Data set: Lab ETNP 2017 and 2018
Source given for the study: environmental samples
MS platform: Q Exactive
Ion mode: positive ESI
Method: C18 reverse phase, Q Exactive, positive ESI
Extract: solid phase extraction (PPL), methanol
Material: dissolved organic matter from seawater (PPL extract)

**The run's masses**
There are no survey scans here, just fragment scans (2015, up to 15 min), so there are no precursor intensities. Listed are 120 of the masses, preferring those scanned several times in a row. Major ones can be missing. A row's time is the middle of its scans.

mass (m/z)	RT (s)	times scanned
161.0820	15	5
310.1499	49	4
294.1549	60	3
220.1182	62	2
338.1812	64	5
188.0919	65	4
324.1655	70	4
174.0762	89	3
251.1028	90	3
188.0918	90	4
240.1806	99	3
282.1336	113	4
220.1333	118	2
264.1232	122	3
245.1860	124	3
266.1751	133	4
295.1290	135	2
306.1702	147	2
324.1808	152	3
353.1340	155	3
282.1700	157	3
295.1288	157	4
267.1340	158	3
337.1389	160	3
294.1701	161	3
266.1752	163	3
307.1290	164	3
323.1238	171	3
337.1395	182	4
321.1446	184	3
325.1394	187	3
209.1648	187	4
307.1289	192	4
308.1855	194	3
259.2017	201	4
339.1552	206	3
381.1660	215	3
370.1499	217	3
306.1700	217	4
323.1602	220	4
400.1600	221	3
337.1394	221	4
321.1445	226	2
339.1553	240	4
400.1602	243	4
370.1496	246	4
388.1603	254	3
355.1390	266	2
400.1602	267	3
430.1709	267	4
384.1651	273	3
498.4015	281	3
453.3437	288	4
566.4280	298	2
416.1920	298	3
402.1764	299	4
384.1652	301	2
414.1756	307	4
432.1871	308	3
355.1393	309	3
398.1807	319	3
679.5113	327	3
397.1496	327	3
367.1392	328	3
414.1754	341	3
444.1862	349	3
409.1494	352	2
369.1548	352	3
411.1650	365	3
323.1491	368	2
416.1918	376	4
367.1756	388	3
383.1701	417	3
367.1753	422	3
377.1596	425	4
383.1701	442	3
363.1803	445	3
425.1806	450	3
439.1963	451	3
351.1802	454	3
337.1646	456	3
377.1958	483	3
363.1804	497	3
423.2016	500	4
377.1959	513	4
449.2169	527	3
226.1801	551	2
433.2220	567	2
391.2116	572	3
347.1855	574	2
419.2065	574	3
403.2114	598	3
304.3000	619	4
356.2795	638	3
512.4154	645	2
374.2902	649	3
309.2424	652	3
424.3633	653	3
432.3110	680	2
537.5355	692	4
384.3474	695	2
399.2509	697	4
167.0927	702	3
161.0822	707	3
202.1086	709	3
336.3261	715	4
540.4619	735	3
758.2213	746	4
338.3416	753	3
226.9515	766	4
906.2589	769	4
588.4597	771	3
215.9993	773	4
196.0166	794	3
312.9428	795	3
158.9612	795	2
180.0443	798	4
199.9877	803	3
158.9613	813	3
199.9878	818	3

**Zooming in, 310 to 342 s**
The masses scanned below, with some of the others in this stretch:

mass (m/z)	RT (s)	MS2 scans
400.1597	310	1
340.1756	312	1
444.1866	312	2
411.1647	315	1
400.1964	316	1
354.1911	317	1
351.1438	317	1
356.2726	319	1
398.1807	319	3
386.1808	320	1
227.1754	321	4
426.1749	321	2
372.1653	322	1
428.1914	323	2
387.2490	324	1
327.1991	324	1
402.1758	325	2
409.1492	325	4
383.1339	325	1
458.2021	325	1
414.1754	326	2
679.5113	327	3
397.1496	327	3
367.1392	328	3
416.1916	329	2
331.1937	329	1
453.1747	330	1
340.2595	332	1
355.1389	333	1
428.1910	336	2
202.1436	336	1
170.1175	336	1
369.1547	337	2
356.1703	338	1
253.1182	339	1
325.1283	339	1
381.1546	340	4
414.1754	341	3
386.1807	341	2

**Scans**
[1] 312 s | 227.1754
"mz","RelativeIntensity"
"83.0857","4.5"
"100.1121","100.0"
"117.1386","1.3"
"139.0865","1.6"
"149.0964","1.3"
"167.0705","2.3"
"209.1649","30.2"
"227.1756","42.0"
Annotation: Ion formula C12H23N2O2+; adduct and structure open.
Fragment ions: 83.0857 C6H11+; 100.1121 C6H14N+; 209.1649 C12H21N2O+; 227.1756 C12H23N2O2+ (precursor)

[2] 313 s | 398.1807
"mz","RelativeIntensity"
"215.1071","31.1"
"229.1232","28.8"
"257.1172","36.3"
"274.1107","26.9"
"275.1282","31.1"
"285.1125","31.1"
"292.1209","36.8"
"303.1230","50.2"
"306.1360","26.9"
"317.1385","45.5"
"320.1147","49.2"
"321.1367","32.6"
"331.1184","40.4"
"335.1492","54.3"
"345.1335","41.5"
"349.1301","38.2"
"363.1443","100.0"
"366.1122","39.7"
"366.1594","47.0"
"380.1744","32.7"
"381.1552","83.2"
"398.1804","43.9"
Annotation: Ion C19H28NO8+, likely [M+NH4]+ of C19H24O8; structure open.
Fragment ions: 215.1071 C14H15O2+; 229.1232 C15H17O2+; 257.1172 C16H17O3+; 275.1282 C16H19O4+; 285.1125 C17H17O4+; 303.1230 C17H19O5+; 317.1385 C18H21O5+; 331.1184 C18H19O6+; 335.1492 C18H23O6+; 345.1335 C19H21O6+; 363.1443 C19H23O7+; 381.1552 C19H25O8+; 398.1804 C19H28NO8+ (precursor)

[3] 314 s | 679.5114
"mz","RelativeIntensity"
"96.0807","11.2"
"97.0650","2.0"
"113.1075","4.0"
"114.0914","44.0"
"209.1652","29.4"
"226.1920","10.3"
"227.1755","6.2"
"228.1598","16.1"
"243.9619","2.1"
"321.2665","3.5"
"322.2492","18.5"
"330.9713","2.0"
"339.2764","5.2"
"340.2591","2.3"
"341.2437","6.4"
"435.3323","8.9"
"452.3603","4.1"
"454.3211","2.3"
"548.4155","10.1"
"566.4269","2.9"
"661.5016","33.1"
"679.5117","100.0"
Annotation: Ion formula C36H67N6O6+; adduct and structure open. Likely class: Lactams.
Fragment ions: 96.0807 C6H10N+; 97.0650 C6H9O+; 113.1075 C6H13N2+; 114.0914 C6H12NO+; 209.1652 C12H21N2O+; 226.1920 C12H24N3O+; 227.1755 C12H23N2O2+; 228.1598 C12H22NO3+; 322.2492 C18H32N3O2+; 339.2764 C18H35N4O2+; 340.2591 C18H34N3O3+; 341.2437 C18H33N2O4+; 435.3323 C24H43N4O3+; 452.3603 C24H46N5O3+; 548.4155 C30H54N5O4+; 566.4269 C30H56N5O5+; 661.5016 C36H65N6O5+; 679.5117 C36H67N6O6+ (precursor)

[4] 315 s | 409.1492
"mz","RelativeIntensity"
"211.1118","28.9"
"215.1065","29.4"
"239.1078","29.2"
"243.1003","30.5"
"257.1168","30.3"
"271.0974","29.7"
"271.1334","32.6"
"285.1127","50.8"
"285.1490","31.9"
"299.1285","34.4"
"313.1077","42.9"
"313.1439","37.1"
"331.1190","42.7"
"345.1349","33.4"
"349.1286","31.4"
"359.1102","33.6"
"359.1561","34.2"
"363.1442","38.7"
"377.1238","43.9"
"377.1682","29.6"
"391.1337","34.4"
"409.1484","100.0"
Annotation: Ion C20H25O9+, likely [M+H]+ of C20H24O9; structure open.
Fragment ions: 211.1118 C15H15O+; 215.1065 C14H15O2+; 239.1078 C16H15O2+; 257.1168 C16H17O3+; 271.0974 C16H15O4+; 271.1334 C17H19O3+; 285.1127 C17H17O4+; 285.1490 C18H21O3+; 299.1285 C18H19O4+; 313.1077 C18H17O5+; 313.1439 C19H21O4+; 331.1190 C18H19O6+; 349.1286 C18H21O7+; 363.1442 C19H23O7+; 377.1238 C19H21O8+; 409.1484 C20H25O9+ (precursor)

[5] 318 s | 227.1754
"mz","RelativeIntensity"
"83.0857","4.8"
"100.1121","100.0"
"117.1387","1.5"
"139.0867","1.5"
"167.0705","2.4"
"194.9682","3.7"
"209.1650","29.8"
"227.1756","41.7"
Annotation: Ion formula C12H23N2O2+; adduct and structure open.
Fragment ions: 83.0857 C6H11+; 100.1121 C6H14N+; 209.1650 C12H21N2O+; 227.1756 C12H23N2O2+ (precursor)

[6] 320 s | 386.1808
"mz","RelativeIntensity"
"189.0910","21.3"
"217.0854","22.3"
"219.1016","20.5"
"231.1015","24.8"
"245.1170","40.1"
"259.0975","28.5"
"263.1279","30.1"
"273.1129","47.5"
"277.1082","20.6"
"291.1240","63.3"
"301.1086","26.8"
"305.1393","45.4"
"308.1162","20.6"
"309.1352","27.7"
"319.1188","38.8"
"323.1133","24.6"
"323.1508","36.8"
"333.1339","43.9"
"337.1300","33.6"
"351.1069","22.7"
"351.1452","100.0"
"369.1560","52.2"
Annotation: Ion C18H28NO8+, likely [M+NH4]+ of C18H24O8; structure open.
Fragment ions: 189.0910 C12H13O2+; 219.1016 C13H15O3+; 245.1170 C15H17O3+; 259.0975 C15H15O4+; 263.1279 C15H19O4+; 273.1129 C16H17O4+; 277.1082 C15H17O5+; 305.1393 C17H21O5+; 319.1188 C17H19O6+; 323.1133 C16H19O7+; 333.1339 C18H21O6+; 351.1452 C18H23O7+

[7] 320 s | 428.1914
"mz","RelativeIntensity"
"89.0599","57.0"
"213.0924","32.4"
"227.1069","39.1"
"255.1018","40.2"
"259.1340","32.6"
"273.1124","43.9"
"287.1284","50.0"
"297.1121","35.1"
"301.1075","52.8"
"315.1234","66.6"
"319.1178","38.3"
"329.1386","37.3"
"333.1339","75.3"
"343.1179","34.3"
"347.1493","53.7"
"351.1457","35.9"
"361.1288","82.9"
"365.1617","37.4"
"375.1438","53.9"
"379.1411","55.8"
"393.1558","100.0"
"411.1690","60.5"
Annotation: Ion formula C20H30NO9+; adduct and structure open.
Fragment ions: 89.0599 C4H9O2+; 227.1069 C15H15O2+; 259.1340 C16H19O3+; 287.1284 C17H19O4+; 297.1121 C18H17O4+; 301.1075 C17H17O5+; 315.1234 C18H19O5+; 319.1178 C17H19O6+; 329.1386 C19H21O5+; 333.1339 C18H21O6+; 343.1179 C19H19O6+; 347.1493 C19H23O6+; 361.1288 C19H21O7+; 375.1438 C20H23O7+; 393.1558 C20H25O8+

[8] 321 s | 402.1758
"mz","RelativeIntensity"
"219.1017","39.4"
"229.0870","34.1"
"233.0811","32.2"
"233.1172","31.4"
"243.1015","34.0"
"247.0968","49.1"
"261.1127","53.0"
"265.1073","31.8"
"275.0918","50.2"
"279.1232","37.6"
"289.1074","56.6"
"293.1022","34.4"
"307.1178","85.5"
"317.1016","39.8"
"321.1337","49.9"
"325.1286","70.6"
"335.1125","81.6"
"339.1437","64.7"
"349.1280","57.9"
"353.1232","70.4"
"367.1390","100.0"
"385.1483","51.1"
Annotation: Ion C18H28NO9+, likely [M+NH4]+ of C18H24O9; structure open.
Fragment ions: 219.1017 C13H15O3+; 233.1172 C14H17O3+; 243.1015 C15H15O3+; 261.1127 C15H17O4+; 265.1073 C14H17O5+; 275.0918 C15H15O5+; 279.1232 C15H19O5+; 289.1074 C16H17O5+; 293.1022 C15H17O6+; 307.1178 C16H19O6+; 317.1016 C17H17O6+; 321.1337 C17H21O6+; 325.1286 C16H21O7+; 335.1125 C17H19O7+; 339.1437 C17H23O7+; 349.1280 C18H21O7+; 353.1232 C17H21O8+; 367.1390 C18H23O8+; 385.1483 C18H25O9+

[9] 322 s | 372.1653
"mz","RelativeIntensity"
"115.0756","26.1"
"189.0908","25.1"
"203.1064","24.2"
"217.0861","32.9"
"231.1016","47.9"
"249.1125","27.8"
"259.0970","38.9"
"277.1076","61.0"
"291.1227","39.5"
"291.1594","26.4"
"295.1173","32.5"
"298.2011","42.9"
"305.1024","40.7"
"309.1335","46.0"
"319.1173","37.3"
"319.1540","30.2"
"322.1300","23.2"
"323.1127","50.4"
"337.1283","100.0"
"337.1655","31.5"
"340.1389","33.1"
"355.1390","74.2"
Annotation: Ion formula C17H26NO8+; adduct and structure open.
Fragment ions: 115.0756 C6H11O2+; 189.0908 C12H13O2+; 203.1064 C13H15O2+; 231.1016 C14H15O3+; 249.1125 C14H17O4+; 259.0970 C15H15O4+; 277.1076 C15H17O5+; 291.1227 C16H19O5+; 295.1173 C15H19O6+; 305.1024 C16H17O6+; 309.1335 C16H21O6+; 319.1173 C17H19O6+; 323.1127 C16H19O7+; 337.1283 C17H21O7+; 340.1389 C16H22NO7+; 355.1390 C17H23O8+

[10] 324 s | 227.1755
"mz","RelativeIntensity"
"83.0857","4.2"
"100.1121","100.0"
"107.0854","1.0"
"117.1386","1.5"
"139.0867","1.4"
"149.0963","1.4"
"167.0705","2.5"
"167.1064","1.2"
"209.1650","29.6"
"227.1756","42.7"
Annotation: Ion formula C12H23N2O2+; adduct and structure open.
Fragment ions: 83.0857 C6H11+; 100.1121 C6H14N+; 209.1650 C12H21N2O+; 227.1756 C12H23N2O2+ (precursor)

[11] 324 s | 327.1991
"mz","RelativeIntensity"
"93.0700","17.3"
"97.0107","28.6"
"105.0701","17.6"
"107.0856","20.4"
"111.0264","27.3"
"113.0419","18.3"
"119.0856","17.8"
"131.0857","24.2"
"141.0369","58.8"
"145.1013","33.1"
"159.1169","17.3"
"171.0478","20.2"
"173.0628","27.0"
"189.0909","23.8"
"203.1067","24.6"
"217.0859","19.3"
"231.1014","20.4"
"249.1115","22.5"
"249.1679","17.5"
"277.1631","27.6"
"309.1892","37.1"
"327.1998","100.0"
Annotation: Ion formula C18H31O3S+; adduct and structure open.
Fragment ions: 93.0700 C7H9+; 97.0107 C5H5S+; 105.0701 C8H9+; 107.0856 C8H11+; 111.0264 C6H7S+; 113.0419 C6H9S+; 119.0856 C9H11+; 131.0857 C10H11+; 141.0369 C7H9OS+; 145.1013 C11H13+; 159.1169 C12H15+; 171.0478 C8H11O2S+; 173.0628 C8H13O2S+; 249.1679 C16H25S+; 277.1631 C17H25OS+; 309.1892 C18H29O2S+; 327.1998 C18H31O3S+ (precursor)

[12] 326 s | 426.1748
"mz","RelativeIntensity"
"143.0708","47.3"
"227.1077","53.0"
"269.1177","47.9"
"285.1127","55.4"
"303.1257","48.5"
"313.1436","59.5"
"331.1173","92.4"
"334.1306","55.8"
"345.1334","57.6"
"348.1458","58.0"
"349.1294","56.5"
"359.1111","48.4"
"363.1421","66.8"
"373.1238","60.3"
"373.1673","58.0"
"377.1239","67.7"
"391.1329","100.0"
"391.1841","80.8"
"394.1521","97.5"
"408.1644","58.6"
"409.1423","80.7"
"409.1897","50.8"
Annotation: Elutes with scan 4, and together they fit one molecule, C20H24O9, as [M+H]+ there and [M+NH4]+ here. So this ion is probably C20H28NO9+.
Fragment ions: 143.0708 C7H11O3+; 227.1077 C15H15O2+; 269.1177 C17H17O3+; 285.1127 C17H17O4+; 313.1436 C19H21O4+; 331.1173 C18H19O6+; 345.1334 C19H21O6+; 349.1294 C18H21O7+; 377.1239 C19H21O8+; 408.1644 C20H26NO8+

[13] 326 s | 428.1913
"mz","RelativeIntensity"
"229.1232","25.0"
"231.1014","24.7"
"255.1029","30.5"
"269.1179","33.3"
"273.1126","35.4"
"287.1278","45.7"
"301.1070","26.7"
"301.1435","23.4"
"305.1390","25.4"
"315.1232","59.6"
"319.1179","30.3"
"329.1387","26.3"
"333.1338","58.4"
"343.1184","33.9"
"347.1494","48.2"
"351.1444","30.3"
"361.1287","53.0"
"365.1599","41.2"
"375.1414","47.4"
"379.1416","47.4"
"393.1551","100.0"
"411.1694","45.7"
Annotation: Ion C20H30NO9+, likely [M+NH4]+ of C20H26O9; structure open.
Fragment ions: 229.1232 C15H17O2+; 231.1014 C14H15O3+; 269.1179 C17H17O3+; 287.1278 C17H19O4+; 301.1070 C17H17O5+; 301.1435 C18H21O4+; 305.1390 C17H21O5+; 315.1232 C18H19O5+; 319.1179 C17H19O6+; 329.1387 C19H21O5+; 333.1338 C18H21O6+; 343.1184 C19H19O6+; 347.1494 C19H23O6+; 351.1444 C18H23O7+; 361.1287 C19H21O7+; 365.1599 C19H25O7+; 393.1551 C20H25O8+

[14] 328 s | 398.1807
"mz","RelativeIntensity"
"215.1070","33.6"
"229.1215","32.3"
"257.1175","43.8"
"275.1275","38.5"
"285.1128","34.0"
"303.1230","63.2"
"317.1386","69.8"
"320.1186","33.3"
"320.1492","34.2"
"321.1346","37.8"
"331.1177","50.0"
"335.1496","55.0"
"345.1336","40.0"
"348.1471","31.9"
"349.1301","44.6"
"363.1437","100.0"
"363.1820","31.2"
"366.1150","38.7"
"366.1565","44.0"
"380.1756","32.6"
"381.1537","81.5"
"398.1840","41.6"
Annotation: Ion formula C19H28NO8+; adduct and structure open.
Fragment ions: 215.1070 C14H15O2+; 229.1215 C15H17O2+; 257.1175 C16H17O3+; 275.1275 C16H19O4+; 285.1128 C17H17O4+; 303.1230 C17H19O5+; 317.1386 C18H21O5+; 320.1492 C17H22NO5+; 321.1346 C17H21O6+; 331.1177 C18H19O6+; 335.1496 C18H23O6+; 345.1336 C19H21O6+; 363.1437 C19H23O7+; 381.1537 C19H25O8+; 398.1840 C19H28NO8+ (precursor)

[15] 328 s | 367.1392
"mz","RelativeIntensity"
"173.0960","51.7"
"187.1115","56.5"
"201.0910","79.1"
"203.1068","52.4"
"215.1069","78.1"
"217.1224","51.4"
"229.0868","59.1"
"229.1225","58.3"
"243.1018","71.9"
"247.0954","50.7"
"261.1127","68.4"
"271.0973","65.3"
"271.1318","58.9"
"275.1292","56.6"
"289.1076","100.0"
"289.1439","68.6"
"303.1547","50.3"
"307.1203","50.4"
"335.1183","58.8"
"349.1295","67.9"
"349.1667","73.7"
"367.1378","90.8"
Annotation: Appears at about the same time as scan 8, and together they fit one molecule, C18H24O9, as [M+NH4]+ there and [M+H-H2O]+ here. That would make the ion C18H23O8+.
Fragment ions: 173.0960 C12H13O+; 187.1115 C13H15O+; 201.0910 C13H13O2+; 203.1068 C13H15O2+; 215.1069 C14H15O2+; 217.1224 C14H17O2+; 229.0868 C14H13O3+; 229.1225 C15H17O2+; 243.1018 C15H15O3+; 261.1127 C15H17O4+; 271.0973 C16H15O4+; 289.1076 C16H17O5+; 289.1439 C17H21O4+; 349.1295 C18H21O7+; 367.1378 C18H23O8+ (precursor)

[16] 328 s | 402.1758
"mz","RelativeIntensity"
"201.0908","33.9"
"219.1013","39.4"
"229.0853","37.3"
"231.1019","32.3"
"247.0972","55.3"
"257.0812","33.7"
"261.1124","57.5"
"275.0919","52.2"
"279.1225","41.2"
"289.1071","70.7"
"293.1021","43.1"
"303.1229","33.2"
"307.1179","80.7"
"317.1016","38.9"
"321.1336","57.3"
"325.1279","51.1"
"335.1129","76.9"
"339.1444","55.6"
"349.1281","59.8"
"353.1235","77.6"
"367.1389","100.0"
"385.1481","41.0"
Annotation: Ion C18H28NO9+, likely [M+NH4]+ of C18H24O9; structure open.
Fragment ions: 201.0908 C13H13O2+; 219.1013 C13H15O3+; 257.0812 C15H13O4+; 261.1124 C15H17O4+; 275.0919 C15H15O5+; 279.1225 C15H19O5+; 289.1071 C16H17O5+; 293.1021 C15H17O6+; 303.1229 C17H19O5+; 307.1179 C16H19O6+; 317.1016 C17H17O6+; 321.1336 C17H21O6+; 325.1279 C16H21O7+; 335.1129 C17H19O7+; 339.1444 C17H23O7+; 349.1281 C18H21O7+; 353.1235 C17H21O8+; 367.1389 C18H23O8+; 385.1481 C18H25O9+

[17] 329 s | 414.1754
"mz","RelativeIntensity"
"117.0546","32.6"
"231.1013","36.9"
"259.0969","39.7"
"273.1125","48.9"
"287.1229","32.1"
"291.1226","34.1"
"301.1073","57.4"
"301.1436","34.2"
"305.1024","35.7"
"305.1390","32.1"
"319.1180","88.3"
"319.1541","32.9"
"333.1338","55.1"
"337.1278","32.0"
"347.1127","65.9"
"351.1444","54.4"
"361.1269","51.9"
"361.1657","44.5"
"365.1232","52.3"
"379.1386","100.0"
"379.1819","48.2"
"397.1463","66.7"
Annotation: Ion C19H28NO9+, likely [M+NH4]+ of C19H24O9; structure open.
Fragment ions: 117.0546 C5H9O3+; 231.1013 C14H15O3+; 273.1125 C16H17O4+; 291.1226 C16H19O5+; 301.1073 C17H17O5+; 301.1436 C18H21O4+; 305.1024 C16H17O6+; 305.1390 C17H21O5+; 319.1180 C17H19O6+; 319.1541 C18H23O5+; 333.1338 C18H21O6+; 337.1278 C17H21O7+; 347.1127 C18H19O7+; 351.1444 C18H23O7+; 365.1232 C18H21O8+; 379.1386 C19H23O8+

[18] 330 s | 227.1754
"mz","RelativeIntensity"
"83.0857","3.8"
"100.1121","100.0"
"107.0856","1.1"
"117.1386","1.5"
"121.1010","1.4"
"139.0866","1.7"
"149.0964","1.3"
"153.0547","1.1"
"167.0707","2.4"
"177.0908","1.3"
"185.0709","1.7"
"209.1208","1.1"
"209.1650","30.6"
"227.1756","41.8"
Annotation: Ion formula C12H23N2O2+; adduct and structure open.
Fragment ions: 100.1121 C6H14N+; 209.1650 C12H21N2O+; 227.1756 C12H23N2O2+ (precursor)

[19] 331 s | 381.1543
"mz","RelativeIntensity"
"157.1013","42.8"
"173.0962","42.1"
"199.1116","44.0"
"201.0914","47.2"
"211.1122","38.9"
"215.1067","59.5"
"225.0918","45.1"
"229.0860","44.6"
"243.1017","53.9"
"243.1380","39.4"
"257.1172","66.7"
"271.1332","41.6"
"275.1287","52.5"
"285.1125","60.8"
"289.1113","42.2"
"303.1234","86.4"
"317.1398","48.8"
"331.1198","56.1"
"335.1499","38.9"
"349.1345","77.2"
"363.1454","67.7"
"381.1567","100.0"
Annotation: Ion C19H25O8+, likely [M+H]+ of C19H24O8; structure open.
Fragment ions: 157.1013 C12H13+; 173.0962 C12H13O+; 199.1116 C14H15O+; 201.0914 C13H13O2+; 211.1122 C15H15O+; 215.1067 C14H15O2+; 229.0860 C14H13O3+; 243.1017 C15H15O3+; 243.1380 C16H19O2+; 257.1172 C16H17O3+; 271.1332 C17H19O3+; 275.1287 C16H19O4+; 285.1125 C17H17O4+; 303.1234 C17H19O5+; 335.1499 C18H23O6+; 363.1454 C19H23O7+; 381.1567 C19H25O8+ (precursor)

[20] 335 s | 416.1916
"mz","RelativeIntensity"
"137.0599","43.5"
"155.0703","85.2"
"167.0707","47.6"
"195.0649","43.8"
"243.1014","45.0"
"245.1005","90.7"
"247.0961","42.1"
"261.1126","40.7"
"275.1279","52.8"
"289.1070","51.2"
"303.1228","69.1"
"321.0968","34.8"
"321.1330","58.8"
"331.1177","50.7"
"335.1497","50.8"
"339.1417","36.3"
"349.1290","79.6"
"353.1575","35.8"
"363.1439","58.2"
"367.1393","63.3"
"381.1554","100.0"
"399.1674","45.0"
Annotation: Ion C19H30NO9+, likely [M+NH4]+ of C19H26O9; structure open.
Fragment ions: 137.0599 C8H9O2+; 155.0703 C8H11O3+; 167.0707 C9H11O3+; 195.0649 C10H11O4+; 275.1279 C16H19O4+; 289.1070 C16H17O5+; 303.1228 C17H19O5+; 321.0968 C16H17O7+; 321.1330 C17H21O6+; 331.1177 C18H19O6+; 335.1497 C18H23O6+; 349.1290 C18H21O7+; 363.1439 C19H23O7+; 367.1393 C18H23O8+; 381.1554 C19H25O8+

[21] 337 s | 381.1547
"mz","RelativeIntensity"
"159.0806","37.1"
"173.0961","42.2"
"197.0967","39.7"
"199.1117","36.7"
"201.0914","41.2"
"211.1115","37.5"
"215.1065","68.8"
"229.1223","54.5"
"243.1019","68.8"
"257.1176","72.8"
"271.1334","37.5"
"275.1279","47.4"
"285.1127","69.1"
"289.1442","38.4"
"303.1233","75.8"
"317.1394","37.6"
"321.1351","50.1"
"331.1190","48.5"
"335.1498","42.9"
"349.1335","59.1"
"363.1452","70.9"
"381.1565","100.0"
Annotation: Ion formula C19H25O8+; adduct and structure open.
Fragment ions: 159.0806 C11H11O+; 173.0961 C12H13O+; 197.0967 C14H13O+; 199.1117 C14H15O+; 201.0914 C13H13O2+; 211.1115 C15H15O+; 215.1065 C14H15O2+; 229.1223 C15H17O2+; 243.1019 C15H15O3+; 257.1176 C16H17O3+; 271.1334 C17H19O3+; 275.1279 C16H19O4+; 285.1127 C17H17O4+; 289.1442 C17H21O4+; 303.1233 C17H19O5+; 317.1394 C18H21O5+; 331.1190 C18H19O6+; 335.1498 C18H23O6+; 363.1452 C19H23O7+; 381.1565 C19H25O8+ (precursor)

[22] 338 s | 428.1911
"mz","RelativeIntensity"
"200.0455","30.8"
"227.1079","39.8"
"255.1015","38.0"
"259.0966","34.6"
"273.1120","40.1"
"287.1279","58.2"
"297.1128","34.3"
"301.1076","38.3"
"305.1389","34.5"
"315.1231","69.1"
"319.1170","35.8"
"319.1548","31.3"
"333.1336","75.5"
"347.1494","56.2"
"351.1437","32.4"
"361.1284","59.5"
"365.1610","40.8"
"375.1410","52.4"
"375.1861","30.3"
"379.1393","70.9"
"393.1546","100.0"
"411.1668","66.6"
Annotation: Ion C20H30NO9+, likely [M+NH4]+ of C20H26O9; structure open.
Fragment ions: 287.1279 C17H19O4+; 297.1128 C18H17O4+; 301.1076 C17H17O5+; 305.1389 C17H21O5+; 315.1231 C18H19O5+; 319.1170 C17H19O6+; 319.1548 C18H23O5+; 333.1336 C18H21O6+; 347.1494 C19H23O6+; 351.1437 C18H23O7+; 361.1284 C19H21O7+; 365.1610 C19H25O7+; 379.1393 C19H23O8+; 393.1546 C20H25O8+

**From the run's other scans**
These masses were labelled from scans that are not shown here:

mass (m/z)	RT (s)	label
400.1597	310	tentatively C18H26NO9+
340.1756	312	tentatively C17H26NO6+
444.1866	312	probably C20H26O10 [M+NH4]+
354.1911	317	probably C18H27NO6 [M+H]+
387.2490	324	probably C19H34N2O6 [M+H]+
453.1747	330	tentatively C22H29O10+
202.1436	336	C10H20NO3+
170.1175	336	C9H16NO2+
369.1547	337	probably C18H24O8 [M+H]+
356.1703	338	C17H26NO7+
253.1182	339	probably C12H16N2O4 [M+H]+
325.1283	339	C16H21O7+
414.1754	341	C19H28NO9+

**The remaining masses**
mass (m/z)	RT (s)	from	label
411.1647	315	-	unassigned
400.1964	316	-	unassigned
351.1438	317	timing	probably [M+H-H2O]+ of the molecule that gives 386.1808 (C18H24O8)
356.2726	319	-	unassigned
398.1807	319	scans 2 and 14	probably C19H24O8 [M+NH4]+
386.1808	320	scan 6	probably C18H24O8 [M+NH4]+
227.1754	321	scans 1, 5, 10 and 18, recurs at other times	C12H23N2O2+ (perhaps background, or a peak's tail)
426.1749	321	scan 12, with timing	probably [M+NH4]+ of the molecule that gives 409.1492 (C20H24O9)
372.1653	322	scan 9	C17H26NO8+
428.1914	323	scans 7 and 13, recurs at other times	probably C20H26O9 [M+NH4]+ (perhaps background, or a peak's tail)
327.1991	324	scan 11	C18H31O3S+
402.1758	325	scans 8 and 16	probably C18H24O9 [M+NH4]+
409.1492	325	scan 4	probably C20H24O9 [M+H]+
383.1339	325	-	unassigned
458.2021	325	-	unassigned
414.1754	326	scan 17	probably C19H24O9 [M+NH4]+
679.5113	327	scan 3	C36H67N6O6+
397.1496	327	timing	probably [M+H]+ of the molecule that gives 414.1754 (C19H24O9)
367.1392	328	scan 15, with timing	probably [M+H-H2O]+ of the molecule that gives 402.1758 (C18H24O9)
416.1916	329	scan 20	probably C19H26O9 [M+NH4]+
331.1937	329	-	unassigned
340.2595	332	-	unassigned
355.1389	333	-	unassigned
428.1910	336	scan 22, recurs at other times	probably C20H26O9 [M+NH4]+ (perhaps background, or a peak's tail)
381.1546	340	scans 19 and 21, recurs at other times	probably C19H24O8 [M+H]+ (perhaps background, or a peak's tail)
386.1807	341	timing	probably [M+NH4]+ of the molecule that gives 369.1547 (C18H24O8)

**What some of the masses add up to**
- At 320 s, 2 masses probably come from one molecule, C18H24O8: 386.1808 [M+NH4]+ and 351.1438 [M+H-H2O]+.
- At 325 s, 2 masses probably come from one molecule, C18H24O9: 402.1758 [M+NH4]+ and 367.1392 [M+H-H2O]+.
- At 325 s, 2 masses probably come from one molecule, C20H24O9: 409.1492 [M+H]+ and 426.1749 [M+NH4]+.
- At 326 s, 2 masses probably come from one molecule, C19H24O9: 414.1754 [M+NH4]+ and 397.1496 [M+H]+.
- At 337 s, 2 masses probably come from one molecule, C18H24O8: 369.1547 [M+H]+ and 386.1807 [M+NH4]+.